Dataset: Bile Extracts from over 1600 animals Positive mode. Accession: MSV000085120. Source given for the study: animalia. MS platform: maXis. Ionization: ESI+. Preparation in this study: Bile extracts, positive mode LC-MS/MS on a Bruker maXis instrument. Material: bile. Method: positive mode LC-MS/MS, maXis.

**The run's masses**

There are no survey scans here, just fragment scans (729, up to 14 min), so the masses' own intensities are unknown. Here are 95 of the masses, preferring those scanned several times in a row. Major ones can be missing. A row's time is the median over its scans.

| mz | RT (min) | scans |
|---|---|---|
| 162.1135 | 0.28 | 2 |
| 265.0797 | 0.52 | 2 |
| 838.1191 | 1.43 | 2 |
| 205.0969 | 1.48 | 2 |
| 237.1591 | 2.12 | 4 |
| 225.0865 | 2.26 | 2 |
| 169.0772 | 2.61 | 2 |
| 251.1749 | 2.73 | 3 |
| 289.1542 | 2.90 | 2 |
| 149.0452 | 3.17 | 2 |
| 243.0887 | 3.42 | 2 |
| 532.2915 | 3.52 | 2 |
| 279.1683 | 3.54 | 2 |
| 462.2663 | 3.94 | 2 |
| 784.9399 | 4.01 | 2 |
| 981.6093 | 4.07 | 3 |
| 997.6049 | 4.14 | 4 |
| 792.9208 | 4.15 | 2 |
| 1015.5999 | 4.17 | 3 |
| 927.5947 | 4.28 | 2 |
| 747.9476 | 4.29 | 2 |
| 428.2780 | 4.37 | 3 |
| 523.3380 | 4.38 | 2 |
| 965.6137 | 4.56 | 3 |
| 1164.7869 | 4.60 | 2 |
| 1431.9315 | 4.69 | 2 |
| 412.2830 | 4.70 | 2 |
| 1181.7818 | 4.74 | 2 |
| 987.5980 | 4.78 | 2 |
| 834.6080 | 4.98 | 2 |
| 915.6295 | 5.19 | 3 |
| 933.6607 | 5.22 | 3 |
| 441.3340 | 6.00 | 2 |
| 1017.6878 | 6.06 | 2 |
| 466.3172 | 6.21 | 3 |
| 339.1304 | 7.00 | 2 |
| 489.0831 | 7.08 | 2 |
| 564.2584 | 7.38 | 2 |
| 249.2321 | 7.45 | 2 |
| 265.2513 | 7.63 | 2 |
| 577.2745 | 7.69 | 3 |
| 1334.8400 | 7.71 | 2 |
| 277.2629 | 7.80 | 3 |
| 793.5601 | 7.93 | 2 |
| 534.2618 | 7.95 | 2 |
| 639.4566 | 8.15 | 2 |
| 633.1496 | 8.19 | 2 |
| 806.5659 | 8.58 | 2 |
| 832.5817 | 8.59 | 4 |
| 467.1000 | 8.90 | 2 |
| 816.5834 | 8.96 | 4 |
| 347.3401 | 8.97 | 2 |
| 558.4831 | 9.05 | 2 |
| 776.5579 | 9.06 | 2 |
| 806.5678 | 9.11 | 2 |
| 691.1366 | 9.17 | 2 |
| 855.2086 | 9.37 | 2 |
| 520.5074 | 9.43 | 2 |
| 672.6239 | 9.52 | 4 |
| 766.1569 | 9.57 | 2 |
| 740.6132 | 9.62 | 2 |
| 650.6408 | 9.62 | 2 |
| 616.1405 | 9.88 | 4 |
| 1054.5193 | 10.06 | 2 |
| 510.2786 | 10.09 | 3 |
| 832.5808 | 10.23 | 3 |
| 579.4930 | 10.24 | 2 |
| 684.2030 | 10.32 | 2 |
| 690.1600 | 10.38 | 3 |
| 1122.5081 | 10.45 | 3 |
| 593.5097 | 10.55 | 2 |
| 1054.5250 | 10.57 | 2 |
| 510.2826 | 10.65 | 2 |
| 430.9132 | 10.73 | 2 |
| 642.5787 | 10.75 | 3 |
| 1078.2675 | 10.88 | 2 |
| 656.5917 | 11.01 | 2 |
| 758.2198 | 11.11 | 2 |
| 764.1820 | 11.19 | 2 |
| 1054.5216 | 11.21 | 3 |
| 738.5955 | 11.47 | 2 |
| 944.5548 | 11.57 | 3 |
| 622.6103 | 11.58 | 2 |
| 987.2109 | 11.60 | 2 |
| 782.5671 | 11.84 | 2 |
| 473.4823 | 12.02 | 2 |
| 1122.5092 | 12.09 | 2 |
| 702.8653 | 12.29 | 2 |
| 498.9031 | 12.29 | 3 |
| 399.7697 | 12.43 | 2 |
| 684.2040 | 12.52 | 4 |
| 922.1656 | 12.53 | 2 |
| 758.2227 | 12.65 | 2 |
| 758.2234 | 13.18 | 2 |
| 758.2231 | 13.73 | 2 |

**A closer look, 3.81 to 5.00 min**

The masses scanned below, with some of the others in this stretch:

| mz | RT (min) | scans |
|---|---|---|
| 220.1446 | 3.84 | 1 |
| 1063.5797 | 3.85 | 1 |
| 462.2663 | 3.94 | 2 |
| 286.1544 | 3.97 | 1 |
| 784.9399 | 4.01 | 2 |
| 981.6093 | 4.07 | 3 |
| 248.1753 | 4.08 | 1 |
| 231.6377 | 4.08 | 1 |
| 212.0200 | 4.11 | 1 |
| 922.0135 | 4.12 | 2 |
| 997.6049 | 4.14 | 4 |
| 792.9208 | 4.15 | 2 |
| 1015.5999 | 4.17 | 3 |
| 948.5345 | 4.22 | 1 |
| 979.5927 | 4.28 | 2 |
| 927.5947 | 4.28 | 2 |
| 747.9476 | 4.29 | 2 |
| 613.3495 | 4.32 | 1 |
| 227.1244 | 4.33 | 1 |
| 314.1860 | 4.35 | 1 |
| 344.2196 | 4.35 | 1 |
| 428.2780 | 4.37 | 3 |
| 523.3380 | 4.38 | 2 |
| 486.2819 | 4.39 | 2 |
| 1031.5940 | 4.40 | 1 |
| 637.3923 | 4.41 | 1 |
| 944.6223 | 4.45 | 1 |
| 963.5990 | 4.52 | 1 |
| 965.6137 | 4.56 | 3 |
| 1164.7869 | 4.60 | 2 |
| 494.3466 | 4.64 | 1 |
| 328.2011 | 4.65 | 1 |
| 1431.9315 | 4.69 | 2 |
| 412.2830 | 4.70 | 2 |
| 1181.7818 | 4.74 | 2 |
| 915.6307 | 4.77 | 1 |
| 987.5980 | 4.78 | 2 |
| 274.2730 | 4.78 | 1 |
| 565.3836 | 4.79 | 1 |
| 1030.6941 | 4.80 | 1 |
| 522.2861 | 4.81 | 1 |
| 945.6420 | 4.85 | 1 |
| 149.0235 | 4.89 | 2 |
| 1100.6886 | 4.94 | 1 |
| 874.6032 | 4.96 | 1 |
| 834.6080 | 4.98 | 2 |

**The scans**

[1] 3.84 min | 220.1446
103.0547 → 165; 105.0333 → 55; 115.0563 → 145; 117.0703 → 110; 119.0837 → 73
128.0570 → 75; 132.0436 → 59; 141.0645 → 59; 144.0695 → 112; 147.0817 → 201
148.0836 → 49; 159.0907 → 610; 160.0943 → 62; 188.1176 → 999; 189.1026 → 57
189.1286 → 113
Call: Mass differences fit CH4O to 188.1176. Candidate ion formulas, none certain: C12H18N3O+ 0.38.

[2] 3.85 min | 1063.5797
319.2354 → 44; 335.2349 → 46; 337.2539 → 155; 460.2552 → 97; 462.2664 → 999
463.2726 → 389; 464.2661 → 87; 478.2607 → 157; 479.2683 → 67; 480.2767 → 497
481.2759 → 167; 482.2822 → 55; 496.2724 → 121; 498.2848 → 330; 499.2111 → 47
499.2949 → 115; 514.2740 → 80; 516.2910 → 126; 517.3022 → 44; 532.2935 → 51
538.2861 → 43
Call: Ion C52H91N2O16S2+, likely [2M+H]+ of C26H45NO8S; structure open. Another ion of the same compound would help confirm this.
Fragment ions: 319.2354 = C19H31N2O2+

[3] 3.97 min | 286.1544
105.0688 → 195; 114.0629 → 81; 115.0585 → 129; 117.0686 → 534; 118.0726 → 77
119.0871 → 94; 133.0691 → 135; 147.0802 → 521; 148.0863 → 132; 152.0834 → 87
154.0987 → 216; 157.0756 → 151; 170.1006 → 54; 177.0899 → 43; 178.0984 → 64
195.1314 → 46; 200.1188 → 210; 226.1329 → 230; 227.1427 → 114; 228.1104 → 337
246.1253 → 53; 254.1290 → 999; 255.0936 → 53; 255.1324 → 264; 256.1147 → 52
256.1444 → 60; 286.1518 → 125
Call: Best ion formula, uncertain: C16H20N3O2+.
Fragment ions: 286.1518 = C16H20N3O2+ precursor | 256.1444 = C15H18N3O+ (CH2O lost) | 254.1290 = C15H16N3O+ (CH4O lost) | 246.1253 = C13H16N3O2+ (C3H4 lost) | 228.1104 = C13H14N3O+ (C3H6O lost) | 226.1329 = C14H16N3+ (C2H4O2 lost) | 200.1188 = C12H14N3+ (C4H6O2 lost) | 177.0899 = C11H13O2+ (C5H7N3 lost) | 157.0756 = C10H9N2+ (C6H11NO2 lost) | 147.0802 = C10H11O+ (C6H9N3O lost) | 119.0871 = C9H11+ (C7H9N3O2 lost) | 117.0686 = C9H9+ (C7H11N3O2 lost) | 105.0688 = C8H9+ (C8H11N3O2 lost)

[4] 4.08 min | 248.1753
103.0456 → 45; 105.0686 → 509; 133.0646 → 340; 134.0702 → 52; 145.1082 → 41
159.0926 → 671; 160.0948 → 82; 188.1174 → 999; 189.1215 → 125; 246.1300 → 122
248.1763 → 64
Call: Candidate ion formulas, none certain: C14H22N3O+ 0.44.

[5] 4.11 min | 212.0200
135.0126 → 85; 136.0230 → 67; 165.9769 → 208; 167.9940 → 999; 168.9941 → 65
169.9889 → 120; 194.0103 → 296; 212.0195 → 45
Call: Likely 2-(1,3-benzothiazol-2-ylsulfanyl)ethanol, OCCSc1nc2ccccc2s1 (C9H9NOS2, [M+H]+).
Fragment ions: 212.0195 = C9H10NOS2+ precursor | 194.0103 = C9H8NS2+ (H2O lost) | 167.9940 = C7H6NS2+ (C2H4O lost) | 165.9769 = C7H4NS2+ (C2H6O lost)
Chance of each structure for C9H9NOS2 [M+H]+: 0.72 2-(1,3-benzothiazol-2-ylsulfanyl)ethanol, OCCSc1nc2ccccc2s1 | 0.03 1-(1,3-benzothiazol-2-ylsulfanyl)ethanol, CC(O)Sc1nc2ccccc2s1 | 0.03 2-(2,1-benzothiazol-3-ylsulfanyl)ethanol, OCCSc1snc2ccccc12 | 0.22 other

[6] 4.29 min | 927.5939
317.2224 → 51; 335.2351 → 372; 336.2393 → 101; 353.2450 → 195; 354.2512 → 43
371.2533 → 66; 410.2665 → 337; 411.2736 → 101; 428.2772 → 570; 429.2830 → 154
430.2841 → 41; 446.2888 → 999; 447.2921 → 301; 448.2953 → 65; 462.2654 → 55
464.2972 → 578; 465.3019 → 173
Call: Best ion formula, uncertain: C52H83N2O12+.
Fragment ions: 446.2888 = C26H40NO5+ | 428.2772 = C26H38NO4+ | 410.2665 = C26H36NO3+

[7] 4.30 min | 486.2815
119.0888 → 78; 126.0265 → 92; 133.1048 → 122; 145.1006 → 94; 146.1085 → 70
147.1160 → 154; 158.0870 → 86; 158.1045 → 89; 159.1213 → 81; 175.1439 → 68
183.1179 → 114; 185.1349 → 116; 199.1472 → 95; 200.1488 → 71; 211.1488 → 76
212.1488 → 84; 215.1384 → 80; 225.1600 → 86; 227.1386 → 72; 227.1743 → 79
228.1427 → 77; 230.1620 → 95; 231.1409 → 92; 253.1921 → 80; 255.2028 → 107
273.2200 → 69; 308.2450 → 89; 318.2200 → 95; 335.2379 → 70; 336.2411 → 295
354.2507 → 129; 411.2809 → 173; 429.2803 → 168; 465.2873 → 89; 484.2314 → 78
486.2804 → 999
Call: Ion C26H41NNaO6+, likely [M+Na]+ of C26H41NO6; structure open. Likely class: Steroids and steroid derivatives. Another ion of the same compound would help confirm this.
Fragment ions: 486.2804 = C26H41NNaO6+ precursor | 308.2450 = C15H34NO5+ (C11H7NaO lost) | 227.1386 = C14H20NaO+ | 215.1384 = C13H20NaO+ | 211.1488 = C16H19+ | 183.1179 = C14H15+ | 145.1006 = C11H13+

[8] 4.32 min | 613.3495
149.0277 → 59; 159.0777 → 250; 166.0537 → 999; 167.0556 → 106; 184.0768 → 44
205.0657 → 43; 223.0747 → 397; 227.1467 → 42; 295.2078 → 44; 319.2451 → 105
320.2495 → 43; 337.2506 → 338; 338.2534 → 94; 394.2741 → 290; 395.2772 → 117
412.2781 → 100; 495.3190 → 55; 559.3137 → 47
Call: Best ion formula, uncertain: C29H54N2NaO8S+. Another ion of the same compound would help confirm this.
Fragment ions: 227.1467 = C13H23OS+ | 166.0537 = C5H12NO3S+ | 149.0277 = C5H9O3S+

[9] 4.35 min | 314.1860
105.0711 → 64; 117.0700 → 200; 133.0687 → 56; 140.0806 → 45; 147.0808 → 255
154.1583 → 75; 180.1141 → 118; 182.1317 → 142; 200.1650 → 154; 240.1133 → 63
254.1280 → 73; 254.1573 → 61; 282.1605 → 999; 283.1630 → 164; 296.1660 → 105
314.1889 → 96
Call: Mass differences fit CH4O to 282.1605. Candidate ion formulas, none certain: C18H24N3O2+ 0.50. If right, neutral C18H23N3O2, [M+H]+. If C18H24N3O2+: fragments: 282.1605 C17H20N3O+, 254.1280 C15H16N3O+, 240.1133 C14H14N3O+, 154.1583 C10H20N+, 147.0808 C10H11O+, 140.0806 C6H10N3O+, 117.0700 C9H9+, 105.0711 C8H9+.

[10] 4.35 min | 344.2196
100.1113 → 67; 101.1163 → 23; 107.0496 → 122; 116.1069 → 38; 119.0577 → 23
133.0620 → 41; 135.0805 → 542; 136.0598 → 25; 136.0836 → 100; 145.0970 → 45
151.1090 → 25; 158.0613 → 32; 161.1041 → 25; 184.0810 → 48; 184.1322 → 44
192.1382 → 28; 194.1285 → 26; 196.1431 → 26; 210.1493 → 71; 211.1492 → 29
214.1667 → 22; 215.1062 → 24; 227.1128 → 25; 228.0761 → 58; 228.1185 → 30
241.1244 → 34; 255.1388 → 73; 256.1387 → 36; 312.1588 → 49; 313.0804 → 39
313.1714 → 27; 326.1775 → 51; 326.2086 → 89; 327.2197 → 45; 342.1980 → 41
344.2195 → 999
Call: Mass differences fit H2O to 326.2086. Small ions: 100.1113 C6H14N+. Candidate ion formulas, none certain: C16H30N3O5+ 0.10.

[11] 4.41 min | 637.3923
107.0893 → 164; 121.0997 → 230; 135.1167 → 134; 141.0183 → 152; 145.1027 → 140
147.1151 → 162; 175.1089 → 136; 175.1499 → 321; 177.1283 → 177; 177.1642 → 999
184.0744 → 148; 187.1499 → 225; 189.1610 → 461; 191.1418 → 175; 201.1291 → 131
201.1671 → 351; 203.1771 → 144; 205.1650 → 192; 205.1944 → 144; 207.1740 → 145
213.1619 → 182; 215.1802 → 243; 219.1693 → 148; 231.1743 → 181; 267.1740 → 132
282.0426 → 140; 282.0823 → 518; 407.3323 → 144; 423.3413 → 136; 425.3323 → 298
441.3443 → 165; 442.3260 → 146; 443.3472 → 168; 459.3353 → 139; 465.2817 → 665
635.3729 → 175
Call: Best ion formula, uncertain: C35H57O10+.
Fragment ions: 465.2817 = C26H41O7+ (C9H16O3 lost) | 459.3353 = C25H47O7+ (C10H10O3 lost) | 443.3472 = C29H47O3+ (C6H10O7 lost) | 423.3413 = C26H47O4+ | 267.1740 = C19H23O+ | 231.1743 = C16H23O+ | 215.1802 = C16H23+ | 213.1619 = C16H21+ | 207.1740 = C14H23O+ | 205.1944 = C15H25+ | 203.1771 = C15H23+ | 201.1291 = C14H17O+ | 191.1418 = C13H19O+ | 187.1499 = C14H19+ | 177.1642 = C13H21+ | 177.1283 = C12H17O+ | 147.1151 = C11H15+ | 145.1027 = C11H13+ | 141.0183 = C6H5O4+ | 135.1167 = C10H15+ | 121.0997 = C9H13+

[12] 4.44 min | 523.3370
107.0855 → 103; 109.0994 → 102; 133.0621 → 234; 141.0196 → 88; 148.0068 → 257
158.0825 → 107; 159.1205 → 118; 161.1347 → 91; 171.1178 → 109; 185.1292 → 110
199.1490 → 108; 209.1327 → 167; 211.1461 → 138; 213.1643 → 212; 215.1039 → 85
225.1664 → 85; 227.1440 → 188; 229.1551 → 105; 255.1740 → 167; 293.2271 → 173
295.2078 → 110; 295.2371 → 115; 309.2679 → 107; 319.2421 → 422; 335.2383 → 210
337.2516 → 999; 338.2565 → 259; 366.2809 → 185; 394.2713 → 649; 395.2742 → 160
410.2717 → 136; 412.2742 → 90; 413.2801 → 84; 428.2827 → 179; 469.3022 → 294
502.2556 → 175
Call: Level 3: C28H46N2O7 | [M+H]+ | CC(CCC(=O)NCC(=O)NCC(=O)O)C1CCC2C3C(O)CC4CC(O)CCC4(C)C3CC(O)C12C or isomer.
Fragment ions: 469.3022 = C28H41N2O4+ (3 H2O lost) | 394.2713 = C26H36NO2+ | 337.2516 = C19H33N2O3+ (C9H14O4 lost) | 335.2383 = C17H35O6+ (C11H12N2O lost) | 295.2371 = C17H31N2O2+ | 295.2078 = C14H31O6+ | 255.1740 = C18H23O+ | 229.1551 = C11H21N2O3+ | 227.1440 = C16H19O+ | 213.1643 = C16H21+ | 209.1327 = C16H17+ | 199.1490 = C15H19+ | 185.1292 = C9H17N2O2+ | 133.0621 = C4H9N2O3+

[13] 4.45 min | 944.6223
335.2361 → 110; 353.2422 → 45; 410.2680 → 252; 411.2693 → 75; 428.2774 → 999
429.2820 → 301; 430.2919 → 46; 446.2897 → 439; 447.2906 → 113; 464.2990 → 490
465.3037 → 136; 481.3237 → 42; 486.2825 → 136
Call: Ion C52H86N3O12+, likely [2M+NH4]+ of C26H41NO6; structure open. Likely class: Steroids and steroid derivatives. Another ion of the same compound would help confirm this.
Fragment ions: 353.2422 = C19H33N2O4+

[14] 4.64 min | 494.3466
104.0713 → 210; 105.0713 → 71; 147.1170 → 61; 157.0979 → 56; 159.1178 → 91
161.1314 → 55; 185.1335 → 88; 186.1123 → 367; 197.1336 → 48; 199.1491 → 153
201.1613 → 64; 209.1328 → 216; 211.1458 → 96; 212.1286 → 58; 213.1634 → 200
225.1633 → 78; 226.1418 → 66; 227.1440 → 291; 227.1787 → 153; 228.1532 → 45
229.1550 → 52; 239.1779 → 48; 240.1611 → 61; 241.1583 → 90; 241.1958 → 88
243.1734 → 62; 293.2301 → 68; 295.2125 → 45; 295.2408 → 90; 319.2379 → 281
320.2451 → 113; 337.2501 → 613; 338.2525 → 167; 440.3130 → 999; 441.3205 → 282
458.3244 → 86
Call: Tentatively CCOC(=O)CNC(=O)CCC(C)C1CCC2C3C(O)CC4CC(O)CCC4(C)C3CC(O)C12C or a related isomer (C28H47NO6, [M+H]+).
Fragment ions: 458.3244 = C28H44NO4+ (2 H2O lost) | 441.3205 = C25H45O6+ (C3H3N lost) | 440.3130 = C28H42NO3+ (3 H2O lost) | 320.2451 = C16H34NO5+ (C12H14O lost) | 295.2125 = C14H31O6+ (C14H17N lost) | 293.2301 = C15H33O5+ | 243.1734 = C17H23O+ | 241.1958 = C18H25+ | 241.1583 = C17H21O+ | 240.1611 = C13H22NO3+ | 239.1779 = C18H23+ | 227.1787 = C17H23+ | 227.1440 = C16H19O+ | 226.1418 = C12H20NO3+ | 225.1633 = C17H21+ | 213.1634 = C16H21+ | 212.1286 = C11H18NO3+ | 211.1458 = C16H19+ | 209.1328 = C16H17+ | 201.1613 = C15H21+ | 199.1491 = C15H19+ | 197.1336 = C15H17+ | 186.1123 = C9H16NO3+ | 185.1335 = C14H17+ | 161.1314 = C12H17+ | 159.1178 = C12H15+ | 147.1170 = C11H15+ | 105.0713 = C8H9+ | 104.0713 = C4H10NO2+
Chance of each structure for C28H47NO6 [M+H]+: 0.31 CCOC(=O)CNC(=O)CCC(C)C1CCC2C3C(O)CC4CC(O)CCC4(C)C3CC(O)C12C | 0.69 other

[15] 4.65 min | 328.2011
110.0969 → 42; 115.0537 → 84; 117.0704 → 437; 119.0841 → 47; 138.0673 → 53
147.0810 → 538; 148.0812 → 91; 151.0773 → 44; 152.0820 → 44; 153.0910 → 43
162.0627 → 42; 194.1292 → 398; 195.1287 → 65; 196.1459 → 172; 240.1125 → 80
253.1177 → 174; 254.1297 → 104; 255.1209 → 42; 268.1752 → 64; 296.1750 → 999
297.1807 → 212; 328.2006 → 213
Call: Mass differences fit CH4O to 296.1750. Candidate ion formulas, none certain: C19H26N3O2+ 0.59. If right, neutral C19H25N3O2, [M+H]+. If C19H26N3O2+: peaks explained: 296.1750 C18H22N3O+, 254.1297 C15H16N3O+, 240.1125 C14H14N3O+, 194.1292 C10H16N3O+, 153.0910 C9H13O2+, 152.0820 C7H10N3O+, 147.0810 C10H11O+, 119.0841 C9H11+, 117.0704 C9H9+, 115.0537 C9H7+, 110.0969 C7H12N+.

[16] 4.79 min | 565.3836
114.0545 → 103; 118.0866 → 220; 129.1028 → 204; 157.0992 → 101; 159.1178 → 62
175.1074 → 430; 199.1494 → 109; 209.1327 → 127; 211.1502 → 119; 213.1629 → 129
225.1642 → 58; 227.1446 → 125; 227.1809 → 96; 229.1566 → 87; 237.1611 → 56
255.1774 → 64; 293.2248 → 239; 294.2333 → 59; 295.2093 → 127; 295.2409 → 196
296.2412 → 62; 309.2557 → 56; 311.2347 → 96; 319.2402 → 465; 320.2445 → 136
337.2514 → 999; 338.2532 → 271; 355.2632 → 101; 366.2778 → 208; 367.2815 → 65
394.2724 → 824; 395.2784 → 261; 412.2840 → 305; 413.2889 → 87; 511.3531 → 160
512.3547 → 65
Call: Level 3: related to the [M+H]+ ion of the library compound, CC(CCC(=O)NCC(=O)NCC(=O)O)C1CCC2C3C(O)CC4CC(O)CCC4(C)C3CC(O)C12C, with +C3H6 (+42.0470 Da). Formula C31H52N2O7, [M+H]+. Treat the relationship as a lead only.
Fragment ions: 511.3531 = C31H47N2O4+ (3 H2O lost) | 355.2632 = C24H35O2+ | 337.2514 = C19H33N2O3+ | 319.2402 = C19H31N2O2+ | 295.2093 = C14H31O6+ | 227.1809 = C17H23+ | 227.1446 = C16H19O+ | 225.1642 = C17H21+ | 213.1629 = C16H21+ | 211.1502 = C16H19+ | 209.1327 = C16H17+ | 199.1494 = C15H19+ | 175.1074 = C7H15N2O3+ | 159.1178 = C12H15+ | 114.0545 = C5H8NO2+

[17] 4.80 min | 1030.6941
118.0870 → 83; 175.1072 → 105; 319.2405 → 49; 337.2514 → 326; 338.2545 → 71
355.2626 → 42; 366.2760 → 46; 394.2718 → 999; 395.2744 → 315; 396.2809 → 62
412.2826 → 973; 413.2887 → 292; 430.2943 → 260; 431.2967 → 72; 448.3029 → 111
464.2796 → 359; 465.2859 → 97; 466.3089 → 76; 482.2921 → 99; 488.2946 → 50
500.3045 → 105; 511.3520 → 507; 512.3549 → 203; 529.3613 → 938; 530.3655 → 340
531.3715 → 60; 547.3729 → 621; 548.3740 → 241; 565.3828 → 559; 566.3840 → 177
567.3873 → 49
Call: Best ion formula, uncertain: C56H96N5O12+. Another ion of the same compound would help confirm this.
Fragment ions: 175.1072 = C7H15N2O3+ | 118.0870 = C5H12NO2+

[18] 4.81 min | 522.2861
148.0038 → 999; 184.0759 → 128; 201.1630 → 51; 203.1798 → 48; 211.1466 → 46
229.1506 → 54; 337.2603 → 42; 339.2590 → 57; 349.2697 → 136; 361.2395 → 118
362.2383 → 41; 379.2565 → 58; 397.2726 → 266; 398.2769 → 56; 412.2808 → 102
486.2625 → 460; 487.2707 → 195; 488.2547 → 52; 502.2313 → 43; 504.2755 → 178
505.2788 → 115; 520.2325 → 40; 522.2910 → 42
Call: C26H45NO6S, [M+Na]+: Taurodeoxycholic acid or an isomer (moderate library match). CC(CCC(=O)NCCS(=O)(=O)O)C1CCC2C3CCC4CC(O)CCC4(C)C3CC(O)C12C The isomer Taurochenodeoxycholic acid (CC(CCC(=O)NCCS(=O)(=O)O)C1CCC2C3C(O)CC4CC(O)CCC4(C)C3CCC12C) fits about as well.
Fragment ions: 522.2910 = C26H45NNaO6S+ precursor | 504.2755 = C26H43NNaO5S+ (H2O lost)

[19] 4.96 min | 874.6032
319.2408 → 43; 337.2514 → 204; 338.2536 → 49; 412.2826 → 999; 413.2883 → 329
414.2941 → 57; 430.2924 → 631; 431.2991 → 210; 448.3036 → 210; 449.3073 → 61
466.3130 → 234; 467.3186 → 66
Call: Ion formula C50H84NO11+; adduct and structure open. Another ion of the same compound would help confirm this.
Fragment ions: 431.2991 = C23H43O7+ | 430.2924 = C26H40NO4+ | 412.2826 = C26H38NO3+ | 337.2514 = C24H33O+ | 319.2408 = C24H31+

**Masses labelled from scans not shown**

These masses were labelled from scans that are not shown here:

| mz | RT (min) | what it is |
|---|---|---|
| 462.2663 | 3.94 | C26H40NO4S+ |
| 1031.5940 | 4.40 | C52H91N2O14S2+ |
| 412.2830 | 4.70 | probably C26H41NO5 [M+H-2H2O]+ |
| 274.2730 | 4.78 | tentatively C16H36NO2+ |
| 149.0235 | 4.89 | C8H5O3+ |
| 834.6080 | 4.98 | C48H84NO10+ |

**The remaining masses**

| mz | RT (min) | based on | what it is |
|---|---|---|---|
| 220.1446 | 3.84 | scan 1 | unknown |
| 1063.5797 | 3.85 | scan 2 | probably C26H45NO8S [2M+H]+ |
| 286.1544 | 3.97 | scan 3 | tentatively C16H20N3O2+ |
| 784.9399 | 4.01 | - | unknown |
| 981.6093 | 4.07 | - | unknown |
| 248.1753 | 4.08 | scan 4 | unknown |
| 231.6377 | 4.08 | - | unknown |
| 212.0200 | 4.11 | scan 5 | likely 2-(1,3-benzothiazol-2-ylsulfanyl)ethanol, C9H9NOS2 [M+H]+, usually a lab contaminant |
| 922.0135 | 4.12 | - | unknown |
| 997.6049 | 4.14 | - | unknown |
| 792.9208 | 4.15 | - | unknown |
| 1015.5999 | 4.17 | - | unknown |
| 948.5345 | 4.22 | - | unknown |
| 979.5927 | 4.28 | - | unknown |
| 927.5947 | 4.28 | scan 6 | tentatively C52H83N2O12+ |
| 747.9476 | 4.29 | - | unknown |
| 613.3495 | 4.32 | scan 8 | tentatively C29H54N2NaO8S+ |
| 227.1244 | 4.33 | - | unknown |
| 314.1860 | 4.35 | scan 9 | unknown |
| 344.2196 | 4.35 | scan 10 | unknown |
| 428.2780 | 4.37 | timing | probably [M+H-2H2O]+ of the molecule that gives 944.6223 (C26H41NO6) |
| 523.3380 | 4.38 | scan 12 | tentatively CC(CCC(=O)NCC(=O)NCC(=O)O)C1CCC2C3C(O)CC4CC(O)CCC4(C)C3CC(O)C12C or an isomer, C28H46N2O7 [M+H]+ |
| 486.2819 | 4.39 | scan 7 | probably C26H41NO6 [M+Na]+ |
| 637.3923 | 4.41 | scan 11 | tentatively C35H57O10+ |
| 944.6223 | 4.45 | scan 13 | probably C26H41NO6 [2M+NH4]+ |
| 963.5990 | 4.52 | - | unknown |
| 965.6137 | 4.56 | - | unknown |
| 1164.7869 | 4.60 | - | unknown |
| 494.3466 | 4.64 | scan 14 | tentatively CCOC(=O)CNC(=O)CCC(C)C1CCC2C3C(O)CC4CC(O)CCC4(C)C3CC(O)C12C or an isomer, C28H47NO6 [M+H]+ |
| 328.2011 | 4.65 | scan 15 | unknown |
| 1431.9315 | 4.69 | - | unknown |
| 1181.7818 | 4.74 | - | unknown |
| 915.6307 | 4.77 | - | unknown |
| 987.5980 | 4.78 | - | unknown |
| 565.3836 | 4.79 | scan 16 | probably C31H52N2O7 [M+H]+ |
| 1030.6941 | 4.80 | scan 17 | tentatively C56H96N5O12+ |
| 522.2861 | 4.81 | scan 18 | tentatively Taurodeoxycholic acid or an isomer, C26H45NO6S [M+Na]+ |
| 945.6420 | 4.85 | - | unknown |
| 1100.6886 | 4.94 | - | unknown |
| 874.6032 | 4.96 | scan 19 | probably C50H84NO11+ |

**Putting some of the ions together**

- At 4.45 min, 2 masses probably come from one molecule, C26H41NO6: 944.6223 [2M+NH4]+ and 428.2780 [M+H-2H2O]+.